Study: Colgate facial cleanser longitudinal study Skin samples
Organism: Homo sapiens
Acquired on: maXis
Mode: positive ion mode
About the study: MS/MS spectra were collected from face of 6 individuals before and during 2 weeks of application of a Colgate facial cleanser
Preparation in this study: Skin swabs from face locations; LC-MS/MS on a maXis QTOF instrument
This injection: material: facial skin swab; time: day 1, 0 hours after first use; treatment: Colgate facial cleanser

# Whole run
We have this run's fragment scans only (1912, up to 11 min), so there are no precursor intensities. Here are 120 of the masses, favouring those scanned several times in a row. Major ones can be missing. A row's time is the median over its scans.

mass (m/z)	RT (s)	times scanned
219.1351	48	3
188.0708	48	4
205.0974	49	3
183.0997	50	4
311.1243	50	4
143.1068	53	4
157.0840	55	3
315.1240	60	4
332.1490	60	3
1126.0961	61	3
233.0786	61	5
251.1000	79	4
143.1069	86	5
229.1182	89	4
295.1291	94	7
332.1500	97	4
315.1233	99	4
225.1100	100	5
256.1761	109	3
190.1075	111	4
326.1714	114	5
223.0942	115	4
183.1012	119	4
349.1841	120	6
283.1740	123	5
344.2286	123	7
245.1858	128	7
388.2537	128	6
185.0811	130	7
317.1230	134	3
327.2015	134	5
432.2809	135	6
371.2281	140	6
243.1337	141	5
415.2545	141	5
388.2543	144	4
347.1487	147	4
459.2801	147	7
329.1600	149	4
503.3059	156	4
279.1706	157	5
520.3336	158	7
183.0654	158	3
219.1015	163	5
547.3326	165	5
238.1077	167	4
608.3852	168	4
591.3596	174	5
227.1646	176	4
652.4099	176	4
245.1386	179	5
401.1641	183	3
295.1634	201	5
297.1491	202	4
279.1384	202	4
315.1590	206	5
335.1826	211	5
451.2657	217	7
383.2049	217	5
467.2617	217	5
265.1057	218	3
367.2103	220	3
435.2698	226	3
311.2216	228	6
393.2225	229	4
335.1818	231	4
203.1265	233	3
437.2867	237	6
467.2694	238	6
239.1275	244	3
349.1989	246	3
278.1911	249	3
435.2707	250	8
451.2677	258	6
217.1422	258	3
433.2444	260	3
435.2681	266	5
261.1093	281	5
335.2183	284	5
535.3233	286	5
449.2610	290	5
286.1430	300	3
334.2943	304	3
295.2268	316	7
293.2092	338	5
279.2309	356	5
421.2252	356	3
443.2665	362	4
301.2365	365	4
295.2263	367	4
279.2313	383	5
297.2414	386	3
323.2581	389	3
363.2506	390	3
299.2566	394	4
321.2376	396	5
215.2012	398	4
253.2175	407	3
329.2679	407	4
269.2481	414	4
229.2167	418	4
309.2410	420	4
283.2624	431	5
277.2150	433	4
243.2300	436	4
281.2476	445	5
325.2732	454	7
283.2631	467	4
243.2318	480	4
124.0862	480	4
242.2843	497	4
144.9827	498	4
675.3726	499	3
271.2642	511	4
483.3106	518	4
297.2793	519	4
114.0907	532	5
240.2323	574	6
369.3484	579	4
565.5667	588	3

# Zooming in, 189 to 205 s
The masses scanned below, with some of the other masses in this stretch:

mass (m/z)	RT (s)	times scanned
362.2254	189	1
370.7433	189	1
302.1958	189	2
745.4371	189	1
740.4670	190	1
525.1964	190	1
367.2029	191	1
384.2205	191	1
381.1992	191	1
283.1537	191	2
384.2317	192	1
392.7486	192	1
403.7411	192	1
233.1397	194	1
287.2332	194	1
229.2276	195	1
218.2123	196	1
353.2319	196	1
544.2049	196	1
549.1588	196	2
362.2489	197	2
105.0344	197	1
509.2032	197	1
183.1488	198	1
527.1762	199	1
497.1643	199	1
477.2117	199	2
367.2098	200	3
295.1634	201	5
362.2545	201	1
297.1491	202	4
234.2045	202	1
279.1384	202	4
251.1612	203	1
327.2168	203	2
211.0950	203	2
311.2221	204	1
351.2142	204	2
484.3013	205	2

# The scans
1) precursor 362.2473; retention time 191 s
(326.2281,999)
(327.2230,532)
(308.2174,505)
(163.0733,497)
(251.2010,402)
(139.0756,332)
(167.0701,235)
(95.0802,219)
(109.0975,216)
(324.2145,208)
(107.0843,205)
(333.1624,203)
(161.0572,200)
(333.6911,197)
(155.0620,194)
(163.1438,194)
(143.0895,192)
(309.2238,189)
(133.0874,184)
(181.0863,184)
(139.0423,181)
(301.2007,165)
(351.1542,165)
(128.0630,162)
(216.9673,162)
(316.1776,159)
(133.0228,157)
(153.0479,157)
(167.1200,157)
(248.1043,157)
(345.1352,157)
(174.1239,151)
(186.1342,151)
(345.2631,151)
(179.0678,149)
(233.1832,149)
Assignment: Neutral losses: 2 H2O to 326.2281, 3 H2O to 308.2174. No formula scored well. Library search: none.

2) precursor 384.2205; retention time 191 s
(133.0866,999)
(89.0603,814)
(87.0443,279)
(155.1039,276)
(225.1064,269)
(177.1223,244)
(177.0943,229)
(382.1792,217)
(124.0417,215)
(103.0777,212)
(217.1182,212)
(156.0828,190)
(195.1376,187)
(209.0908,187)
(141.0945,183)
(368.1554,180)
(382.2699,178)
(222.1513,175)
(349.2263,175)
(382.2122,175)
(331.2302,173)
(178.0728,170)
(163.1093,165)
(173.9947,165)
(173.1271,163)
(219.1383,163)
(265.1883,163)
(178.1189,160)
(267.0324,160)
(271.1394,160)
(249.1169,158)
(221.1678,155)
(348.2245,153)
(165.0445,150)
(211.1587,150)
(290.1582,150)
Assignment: Fragments with one fitting formula: 89.0603 C4H9O2+, 87.0443 C4H7O2+. Commonly read as 89.0603 (polyethylene glycol unit), though other structures fit. No formula scored well. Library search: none.

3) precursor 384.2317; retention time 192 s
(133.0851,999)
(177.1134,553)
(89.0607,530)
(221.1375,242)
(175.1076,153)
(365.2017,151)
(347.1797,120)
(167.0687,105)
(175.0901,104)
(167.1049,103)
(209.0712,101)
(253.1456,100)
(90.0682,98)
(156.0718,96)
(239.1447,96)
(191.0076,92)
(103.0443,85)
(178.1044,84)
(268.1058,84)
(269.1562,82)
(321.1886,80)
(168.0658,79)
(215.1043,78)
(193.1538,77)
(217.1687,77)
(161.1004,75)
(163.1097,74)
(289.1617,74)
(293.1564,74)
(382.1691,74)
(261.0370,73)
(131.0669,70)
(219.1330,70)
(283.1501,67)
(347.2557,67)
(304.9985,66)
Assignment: Best ion formula, uncertain: C18H35NNaO6+. This ion alone may not settle the call.
Assigned peaks:
  89.0607 C4H9O2+
  133.0851 C6H13O3+
  163.1097 C9H16NaO+
  167.1049 C8H16NaO2+
  168.0658 C8H10NO3+
  175.1076 C10H16NaO+
  221.1375 C10H21O5+ loss of C8H14NNaO
  283.1501 C13H24NaO5+ loss of C5H11NO

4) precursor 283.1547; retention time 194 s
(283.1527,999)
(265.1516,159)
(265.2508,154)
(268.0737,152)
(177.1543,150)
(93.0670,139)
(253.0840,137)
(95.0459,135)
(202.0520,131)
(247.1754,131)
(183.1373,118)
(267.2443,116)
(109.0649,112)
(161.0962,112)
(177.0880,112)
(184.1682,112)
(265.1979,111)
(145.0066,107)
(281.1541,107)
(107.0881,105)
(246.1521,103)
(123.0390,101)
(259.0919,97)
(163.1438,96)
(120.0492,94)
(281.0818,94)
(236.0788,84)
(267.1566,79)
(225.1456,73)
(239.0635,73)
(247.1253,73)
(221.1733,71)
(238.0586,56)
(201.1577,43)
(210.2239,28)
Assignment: Best ion formula, uncertain: C15H23O5+. This scan alone may not settle the call. Much of the strong signal is not assigned to this ion.

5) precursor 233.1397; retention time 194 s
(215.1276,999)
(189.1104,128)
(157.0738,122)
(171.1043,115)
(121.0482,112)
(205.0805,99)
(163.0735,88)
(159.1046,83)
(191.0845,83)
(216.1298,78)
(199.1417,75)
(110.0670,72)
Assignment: Ion C11H21O5+, likely [M+H]+ of C11H20O5; structure open. This scan alone may not settle the call.
Ranked candidates for C11H20O5 [M+H]+:
  0.15 9-(2-hydroxyethoxy)-9-oxononanoic acid, O=C(O)CCCCCCCC(=O)OCCO (in silico)
  0.85 none of these
Assigned peaks:
  121.0482 C4H9O4+ loss of C7H12O
  189.1104 C9H17O4+ loss of C2H4O
  215.1276 C11H19O4+ loss of H2O

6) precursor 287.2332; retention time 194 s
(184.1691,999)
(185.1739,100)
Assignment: Best ion formula, uncertain: C15H31N2O3+. Class: Carboxylic acids and derivatives.
Assigned peaks:
  184.1691 C11H22NO+ loss of C4H9NO2

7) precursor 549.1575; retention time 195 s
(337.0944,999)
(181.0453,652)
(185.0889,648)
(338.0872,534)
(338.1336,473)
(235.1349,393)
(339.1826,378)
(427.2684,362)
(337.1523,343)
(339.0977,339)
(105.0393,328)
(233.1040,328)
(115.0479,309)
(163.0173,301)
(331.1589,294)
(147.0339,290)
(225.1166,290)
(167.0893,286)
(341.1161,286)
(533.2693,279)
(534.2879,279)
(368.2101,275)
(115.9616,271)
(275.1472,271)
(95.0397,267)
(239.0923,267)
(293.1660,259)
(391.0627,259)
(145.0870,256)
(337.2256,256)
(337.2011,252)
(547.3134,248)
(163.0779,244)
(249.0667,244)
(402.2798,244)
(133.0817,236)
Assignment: Best ion formula, uncertain: C24H30NaO13+. This scan alone may not settle the call.

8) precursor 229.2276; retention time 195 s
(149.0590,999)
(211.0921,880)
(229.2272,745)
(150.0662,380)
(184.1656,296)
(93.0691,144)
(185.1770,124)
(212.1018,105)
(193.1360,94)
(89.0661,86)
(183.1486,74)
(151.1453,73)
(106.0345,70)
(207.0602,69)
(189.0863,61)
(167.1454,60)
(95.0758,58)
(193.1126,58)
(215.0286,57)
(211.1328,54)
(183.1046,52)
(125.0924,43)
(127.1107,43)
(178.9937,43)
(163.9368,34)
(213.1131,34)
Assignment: Ion formula C13H29N2O+; adduct and structure open. This scan alone may not settle the call. Much of the strong signal is not assigned to this ion.

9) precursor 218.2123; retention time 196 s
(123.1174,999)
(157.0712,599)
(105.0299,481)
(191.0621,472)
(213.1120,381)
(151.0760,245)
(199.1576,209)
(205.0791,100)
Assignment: Best ion formula, uncertain: C12H28NO2+. This scan alone may not settle the call.

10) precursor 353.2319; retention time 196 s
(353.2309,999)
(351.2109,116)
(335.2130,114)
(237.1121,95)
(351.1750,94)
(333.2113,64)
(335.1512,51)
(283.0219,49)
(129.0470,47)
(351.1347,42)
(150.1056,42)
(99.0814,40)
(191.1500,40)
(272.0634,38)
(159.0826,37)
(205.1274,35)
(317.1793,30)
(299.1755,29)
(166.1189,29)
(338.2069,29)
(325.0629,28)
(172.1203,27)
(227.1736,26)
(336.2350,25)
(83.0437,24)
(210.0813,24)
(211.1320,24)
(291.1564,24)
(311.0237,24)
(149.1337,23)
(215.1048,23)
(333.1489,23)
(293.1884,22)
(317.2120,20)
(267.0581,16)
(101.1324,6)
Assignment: Best ion formula, uncertain: C20H33O5+. This scan alone may not settle the call.

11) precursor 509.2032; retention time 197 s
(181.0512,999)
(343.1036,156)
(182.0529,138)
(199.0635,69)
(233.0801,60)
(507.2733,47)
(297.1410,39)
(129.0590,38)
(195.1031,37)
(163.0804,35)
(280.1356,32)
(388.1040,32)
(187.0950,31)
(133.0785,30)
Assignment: Best ion formula, uncertain: C25H33O11+. This scan alone may not settle the call.

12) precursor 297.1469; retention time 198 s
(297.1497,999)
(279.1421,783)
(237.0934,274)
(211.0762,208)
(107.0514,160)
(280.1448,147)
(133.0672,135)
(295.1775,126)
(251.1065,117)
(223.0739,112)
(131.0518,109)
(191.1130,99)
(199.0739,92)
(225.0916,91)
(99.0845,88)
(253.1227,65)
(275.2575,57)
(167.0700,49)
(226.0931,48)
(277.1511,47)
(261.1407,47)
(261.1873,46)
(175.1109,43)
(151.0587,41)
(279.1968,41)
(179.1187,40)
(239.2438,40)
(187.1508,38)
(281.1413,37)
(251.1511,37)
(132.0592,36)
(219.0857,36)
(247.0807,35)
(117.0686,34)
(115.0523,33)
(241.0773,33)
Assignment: Ion formula C19H21O3+; adduct and structure open. This scan alone may not settle the call.

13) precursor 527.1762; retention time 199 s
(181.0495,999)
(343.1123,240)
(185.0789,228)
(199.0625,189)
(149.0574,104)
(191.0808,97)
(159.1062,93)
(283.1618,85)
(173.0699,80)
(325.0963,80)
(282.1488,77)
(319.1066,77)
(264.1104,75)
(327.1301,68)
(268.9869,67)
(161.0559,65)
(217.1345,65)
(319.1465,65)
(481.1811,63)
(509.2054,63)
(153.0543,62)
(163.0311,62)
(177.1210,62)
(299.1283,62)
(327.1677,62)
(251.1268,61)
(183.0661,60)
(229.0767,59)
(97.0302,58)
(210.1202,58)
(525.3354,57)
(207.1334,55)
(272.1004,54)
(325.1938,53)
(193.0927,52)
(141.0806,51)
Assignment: Ion C24H31O13+, likely [M+H]+ of C24H30O13; structure open. This scan alone may not settle the call.
Ranked candidates for C24H30O13 [M+H]+:
  0.15 COc1cc(C(=O)OCC2OC(Oc3cc(OC)c(OC)c(OC)c3)C(O)C(O)C2O)cc(OC)c1O
  0.85 none of these
Assigned peaks:
  153.0543 C8H9O3+
  181.0495 C9H9O4+
  183.0661 C9H11O4+
  251.1268 C14H19O4+
  299.1283 C18H19O4+
  327.1301 C12H23O10+

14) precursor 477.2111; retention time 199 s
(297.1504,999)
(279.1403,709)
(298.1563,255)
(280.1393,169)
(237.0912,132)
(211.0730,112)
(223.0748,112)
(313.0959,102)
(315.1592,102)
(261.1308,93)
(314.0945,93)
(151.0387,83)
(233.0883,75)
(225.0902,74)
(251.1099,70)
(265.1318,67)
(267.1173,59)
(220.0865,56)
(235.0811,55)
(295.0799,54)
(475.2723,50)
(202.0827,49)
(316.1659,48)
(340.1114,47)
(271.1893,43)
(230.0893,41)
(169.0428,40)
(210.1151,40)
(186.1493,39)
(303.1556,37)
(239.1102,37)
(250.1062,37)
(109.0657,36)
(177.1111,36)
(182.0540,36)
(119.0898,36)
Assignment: Ion C25H33O9+, likely [M+H]+ of C25H32O9; structure open.

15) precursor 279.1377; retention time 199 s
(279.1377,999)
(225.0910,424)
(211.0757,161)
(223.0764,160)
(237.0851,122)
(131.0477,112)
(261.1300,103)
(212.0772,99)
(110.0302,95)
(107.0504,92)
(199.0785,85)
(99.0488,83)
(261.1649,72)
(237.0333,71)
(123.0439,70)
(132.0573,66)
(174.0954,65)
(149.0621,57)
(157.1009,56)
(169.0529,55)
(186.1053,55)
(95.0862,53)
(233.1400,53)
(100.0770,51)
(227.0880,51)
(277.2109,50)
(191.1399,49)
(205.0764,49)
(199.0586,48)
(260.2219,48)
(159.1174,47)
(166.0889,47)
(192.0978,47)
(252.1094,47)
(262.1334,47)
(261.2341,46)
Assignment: Ion formula C19H19O2+; adduct and structure open.

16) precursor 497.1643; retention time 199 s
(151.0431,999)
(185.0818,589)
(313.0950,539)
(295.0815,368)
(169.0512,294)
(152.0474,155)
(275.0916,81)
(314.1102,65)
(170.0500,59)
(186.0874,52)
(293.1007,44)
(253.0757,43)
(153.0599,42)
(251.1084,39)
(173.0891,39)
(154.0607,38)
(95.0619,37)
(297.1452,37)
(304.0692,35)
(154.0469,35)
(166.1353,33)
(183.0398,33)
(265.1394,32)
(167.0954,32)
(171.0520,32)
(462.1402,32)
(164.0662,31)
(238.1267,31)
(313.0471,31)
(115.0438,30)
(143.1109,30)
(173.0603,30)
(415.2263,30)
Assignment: Ion formula C23H29O12+; adduct and structure open. This scan alone may not settle the call. Much of the strong signal is not assigned to this ion.

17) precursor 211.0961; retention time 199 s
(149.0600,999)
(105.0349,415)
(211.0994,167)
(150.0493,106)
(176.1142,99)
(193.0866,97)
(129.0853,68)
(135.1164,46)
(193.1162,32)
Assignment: [M+H]+ of C11H14O4, probably 2-(2-Hydroxyethoxy)ethyl benzoate, O=C(OCCOCCO)c1ccccc1. Class: Benzene and substituted derivatives. This scan alone may not settle the call.
Ranked candidates for C11H14O4 [M+H]+:
  0.77 2-(2-Hydroxyethoxy)ethyl benzoate, O=C(OCCOCCO)c1ccccc1
  0.23 none of these
Assigned peaks:
  149.0600 C9H9O2+ (piece *CCOC(=O)c1ccccc1)
  193.0866 C11H13O3+ loss of H2O

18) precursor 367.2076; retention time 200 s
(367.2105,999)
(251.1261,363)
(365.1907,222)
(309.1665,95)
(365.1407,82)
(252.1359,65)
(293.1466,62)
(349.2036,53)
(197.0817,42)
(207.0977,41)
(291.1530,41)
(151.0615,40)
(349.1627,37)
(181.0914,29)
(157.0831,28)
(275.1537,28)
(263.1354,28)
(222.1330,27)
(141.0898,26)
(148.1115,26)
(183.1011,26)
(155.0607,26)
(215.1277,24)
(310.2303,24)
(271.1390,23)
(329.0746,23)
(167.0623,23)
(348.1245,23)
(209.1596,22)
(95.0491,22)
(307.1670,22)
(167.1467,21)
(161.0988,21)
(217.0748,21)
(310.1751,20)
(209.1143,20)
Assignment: Best ion formula, uncertain: C18H32NaO6+. This scan alone may not settle the call.

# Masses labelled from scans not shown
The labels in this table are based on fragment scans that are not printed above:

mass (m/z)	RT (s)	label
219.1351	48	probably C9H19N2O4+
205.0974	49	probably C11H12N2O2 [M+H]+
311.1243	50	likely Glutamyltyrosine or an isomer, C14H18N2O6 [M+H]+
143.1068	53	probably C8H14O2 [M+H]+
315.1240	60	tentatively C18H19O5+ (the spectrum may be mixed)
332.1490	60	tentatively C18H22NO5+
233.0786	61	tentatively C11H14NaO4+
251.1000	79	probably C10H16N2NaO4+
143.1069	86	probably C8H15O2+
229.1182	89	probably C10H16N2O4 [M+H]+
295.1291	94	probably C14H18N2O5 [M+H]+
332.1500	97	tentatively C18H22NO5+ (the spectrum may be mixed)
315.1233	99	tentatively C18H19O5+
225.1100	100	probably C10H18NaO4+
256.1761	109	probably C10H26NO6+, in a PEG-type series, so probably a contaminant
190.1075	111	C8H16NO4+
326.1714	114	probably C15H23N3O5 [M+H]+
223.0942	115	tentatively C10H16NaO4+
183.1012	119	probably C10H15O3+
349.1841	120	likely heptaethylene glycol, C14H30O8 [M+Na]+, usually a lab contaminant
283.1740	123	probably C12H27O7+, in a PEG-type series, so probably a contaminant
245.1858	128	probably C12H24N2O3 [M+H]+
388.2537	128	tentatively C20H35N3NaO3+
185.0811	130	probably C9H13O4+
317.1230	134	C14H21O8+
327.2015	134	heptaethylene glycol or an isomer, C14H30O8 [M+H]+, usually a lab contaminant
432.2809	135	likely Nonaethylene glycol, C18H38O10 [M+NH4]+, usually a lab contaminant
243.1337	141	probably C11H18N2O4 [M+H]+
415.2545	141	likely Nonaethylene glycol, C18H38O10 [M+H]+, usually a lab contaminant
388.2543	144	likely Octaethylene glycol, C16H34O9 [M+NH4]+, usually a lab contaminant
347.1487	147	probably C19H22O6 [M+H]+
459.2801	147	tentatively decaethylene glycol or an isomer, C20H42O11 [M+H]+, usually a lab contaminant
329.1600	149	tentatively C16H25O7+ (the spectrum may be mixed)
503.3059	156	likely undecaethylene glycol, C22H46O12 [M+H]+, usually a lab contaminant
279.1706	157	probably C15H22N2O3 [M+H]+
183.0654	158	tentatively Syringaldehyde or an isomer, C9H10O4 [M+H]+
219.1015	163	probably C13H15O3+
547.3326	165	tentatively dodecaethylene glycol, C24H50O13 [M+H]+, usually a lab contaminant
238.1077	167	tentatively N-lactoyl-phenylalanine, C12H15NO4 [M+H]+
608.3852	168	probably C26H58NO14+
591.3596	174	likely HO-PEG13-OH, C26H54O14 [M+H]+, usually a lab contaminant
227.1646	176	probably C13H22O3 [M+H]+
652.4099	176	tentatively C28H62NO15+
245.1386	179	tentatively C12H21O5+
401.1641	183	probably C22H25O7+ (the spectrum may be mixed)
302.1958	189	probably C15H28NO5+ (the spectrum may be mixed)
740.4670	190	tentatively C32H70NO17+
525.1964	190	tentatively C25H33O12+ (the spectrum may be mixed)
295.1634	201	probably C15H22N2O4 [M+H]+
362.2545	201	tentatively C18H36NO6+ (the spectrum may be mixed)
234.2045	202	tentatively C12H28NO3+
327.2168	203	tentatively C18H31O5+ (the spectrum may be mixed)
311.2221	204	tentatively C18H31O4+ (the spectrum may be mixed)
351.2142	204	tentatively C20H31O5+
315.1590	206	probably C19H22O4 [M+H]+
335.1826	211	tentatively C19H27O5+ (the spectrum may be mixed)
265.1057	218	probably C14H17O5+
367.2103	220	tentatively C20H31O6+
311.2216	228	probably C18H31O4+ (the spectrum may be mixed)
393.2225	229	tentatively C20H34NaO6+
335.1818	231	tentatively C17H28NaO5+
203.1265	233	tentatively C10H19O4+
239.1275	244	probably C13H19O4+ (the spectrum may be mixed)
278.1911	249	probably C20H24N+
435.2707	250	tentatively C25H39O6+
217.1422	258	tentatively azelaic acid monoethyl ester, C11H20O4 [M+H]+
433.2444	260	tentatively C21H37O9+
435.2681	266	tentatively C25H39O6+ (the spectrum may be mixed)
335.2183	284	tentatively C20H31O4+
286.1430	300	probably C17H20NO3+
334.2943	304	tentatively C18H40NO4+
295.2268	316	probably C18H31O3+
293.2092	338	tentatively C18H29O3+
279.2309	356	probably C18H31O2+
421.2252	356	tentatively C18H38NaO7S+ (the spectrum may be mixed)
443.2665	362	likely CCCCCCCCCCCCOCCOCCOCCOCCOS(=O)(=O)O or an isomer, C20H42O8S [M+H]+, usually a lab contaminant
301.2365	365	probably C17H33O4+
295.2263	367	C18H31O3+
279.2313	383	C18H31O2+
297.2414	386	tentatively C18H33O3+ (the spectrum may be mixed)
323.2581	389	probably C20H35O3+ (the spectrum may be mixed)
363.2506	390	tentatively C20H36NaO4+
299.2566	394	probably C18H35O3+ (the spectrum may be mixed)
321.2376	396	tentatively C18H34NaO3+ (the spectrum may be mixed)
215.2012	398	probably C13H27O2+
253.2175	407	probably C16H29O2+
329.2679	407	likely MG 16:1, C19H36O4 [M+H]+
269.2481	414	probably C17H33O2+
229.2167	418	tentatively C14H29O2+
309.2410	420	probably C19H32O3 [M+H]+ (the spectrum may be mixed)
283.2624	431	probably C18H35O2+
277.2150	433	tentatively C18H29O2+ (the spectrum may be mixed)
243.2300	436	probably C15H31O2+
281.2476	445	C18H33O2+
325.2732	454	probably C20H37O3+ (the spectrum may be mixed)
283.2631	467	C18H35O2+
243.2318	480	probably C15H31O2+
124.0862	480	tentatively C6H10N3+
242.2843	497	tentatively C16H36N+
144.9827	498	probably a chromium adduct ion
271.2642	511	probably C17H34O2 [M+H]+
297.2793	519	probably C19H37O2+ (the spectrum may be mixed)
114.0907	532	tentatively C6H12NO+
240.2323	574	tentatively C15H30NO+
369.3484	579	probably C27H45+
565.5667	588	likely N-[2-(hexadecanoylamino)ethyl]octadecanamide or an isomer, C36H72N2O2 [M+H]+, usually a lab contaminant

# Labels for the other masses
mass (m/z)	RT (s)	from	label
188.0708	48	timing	probably [M+H-NH3]+ of the molecule that gives 205.0974 (C11H12N2O2)
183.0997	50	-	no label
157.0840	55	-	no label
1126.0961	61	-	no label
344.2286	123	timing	probably [M+NH4]+ of the molecule that gives 349.1841 (likely heptaethylene glycol), usually a lab contaminant
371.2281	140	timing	probably [M+H]+ of the molecule that gives 388.2543 (likely Octaethylene glycol), usually a lab contaminant
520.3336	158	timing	probably [M+NH4]+ of the molecule that gives 503.3059 (likely undecaethylene glycol), usually a lab contaminant
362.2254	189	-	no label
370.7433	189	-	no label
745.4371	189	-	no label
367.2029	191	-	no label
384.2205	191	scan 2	no label
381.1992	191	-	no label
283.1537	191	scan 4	tentatively C15H23O5+ (the spectrum may be mixed)
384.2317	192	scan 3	tentatively C18H35NNaO6+
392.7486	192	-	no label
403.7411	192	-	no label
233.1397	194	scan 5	probably C11H20O5 [M+H]+
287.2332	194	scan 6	tentatively C15H31N2O3+
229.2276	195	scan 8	probably C13H29N2O+ (the spectrum may be mixed)
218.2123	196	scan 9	tentatively C12H28NO2+
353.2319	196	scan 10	tentatively C20H33O5+
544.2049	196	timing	probably [M+NH4]+ of the molecule that gives 527.1762 (C24H30O13)
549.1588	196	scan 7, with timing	probably [M+Na]+ of the molecule that gives 527.1762 (C24H30O13)
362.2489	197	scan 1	no label
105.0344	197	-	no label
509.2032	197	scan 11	tentatively C25H33O11+
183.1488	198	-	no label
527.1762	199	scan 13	probably C24H30O13 [M+H]+
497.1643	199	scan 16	probably C23H29O12+ (the spectrum may be mixed)
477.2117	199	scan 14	probably C25H32O9 [M+H]+
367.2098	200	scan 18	tentatively C18H32NaO6+
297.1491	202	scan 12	probably C19H21O3+
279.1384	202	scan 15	probably C19H19O2+
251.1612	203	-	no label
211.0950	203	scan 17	likely 2-(2-Hydroxyethoxy)ethyl benzoate, C11H14O4 [M+H]+, usually a lab contaminant
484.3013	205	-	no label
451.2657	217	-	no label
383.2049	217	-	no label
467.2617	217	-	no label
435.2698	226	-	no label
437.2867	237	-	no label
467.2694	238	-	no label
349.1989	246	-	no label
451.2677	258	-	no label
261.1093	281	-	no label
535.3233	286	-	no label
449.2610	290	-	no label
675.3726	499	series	probably a PEG-type polymer or detergent, one of a series with steps of C2H4O
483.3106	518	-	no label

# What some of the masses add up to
- At 49 s, 2 masses probably come from one molecule, C11H12N2O2: 205.0974 [M+H]+ and 188.0708 [M+H-NH3]+.
- At 120 s, 2 masses probably come from one molecule, likely heptaethylene glycol (C14H30O8), usually a lab contaminant: 349.1841 [M+Na]+ and 344.2286 [M+NH4]+.
- At 144 s, 2 masses probably come from one molecule, likely Octaethylene glycol (C16H34O9), usually a lab contaminant: 388.2543 [M+NH4]+ and 371.2281 [M+H]+.
- At 156 s, 2 masses probably come from one molecule, likely undecaethylene glycol (C22H46O12), usually a lab contaminant: 503.3059 [M+H]+ and 520.3336 [M+NH4]+.
- At 199 s, 3 masses probably come from one molecule, C24H30O13: 527.1762 [M+H]+, 549.1588 [M+Na]+ and 544.2049 [M+NH4]+.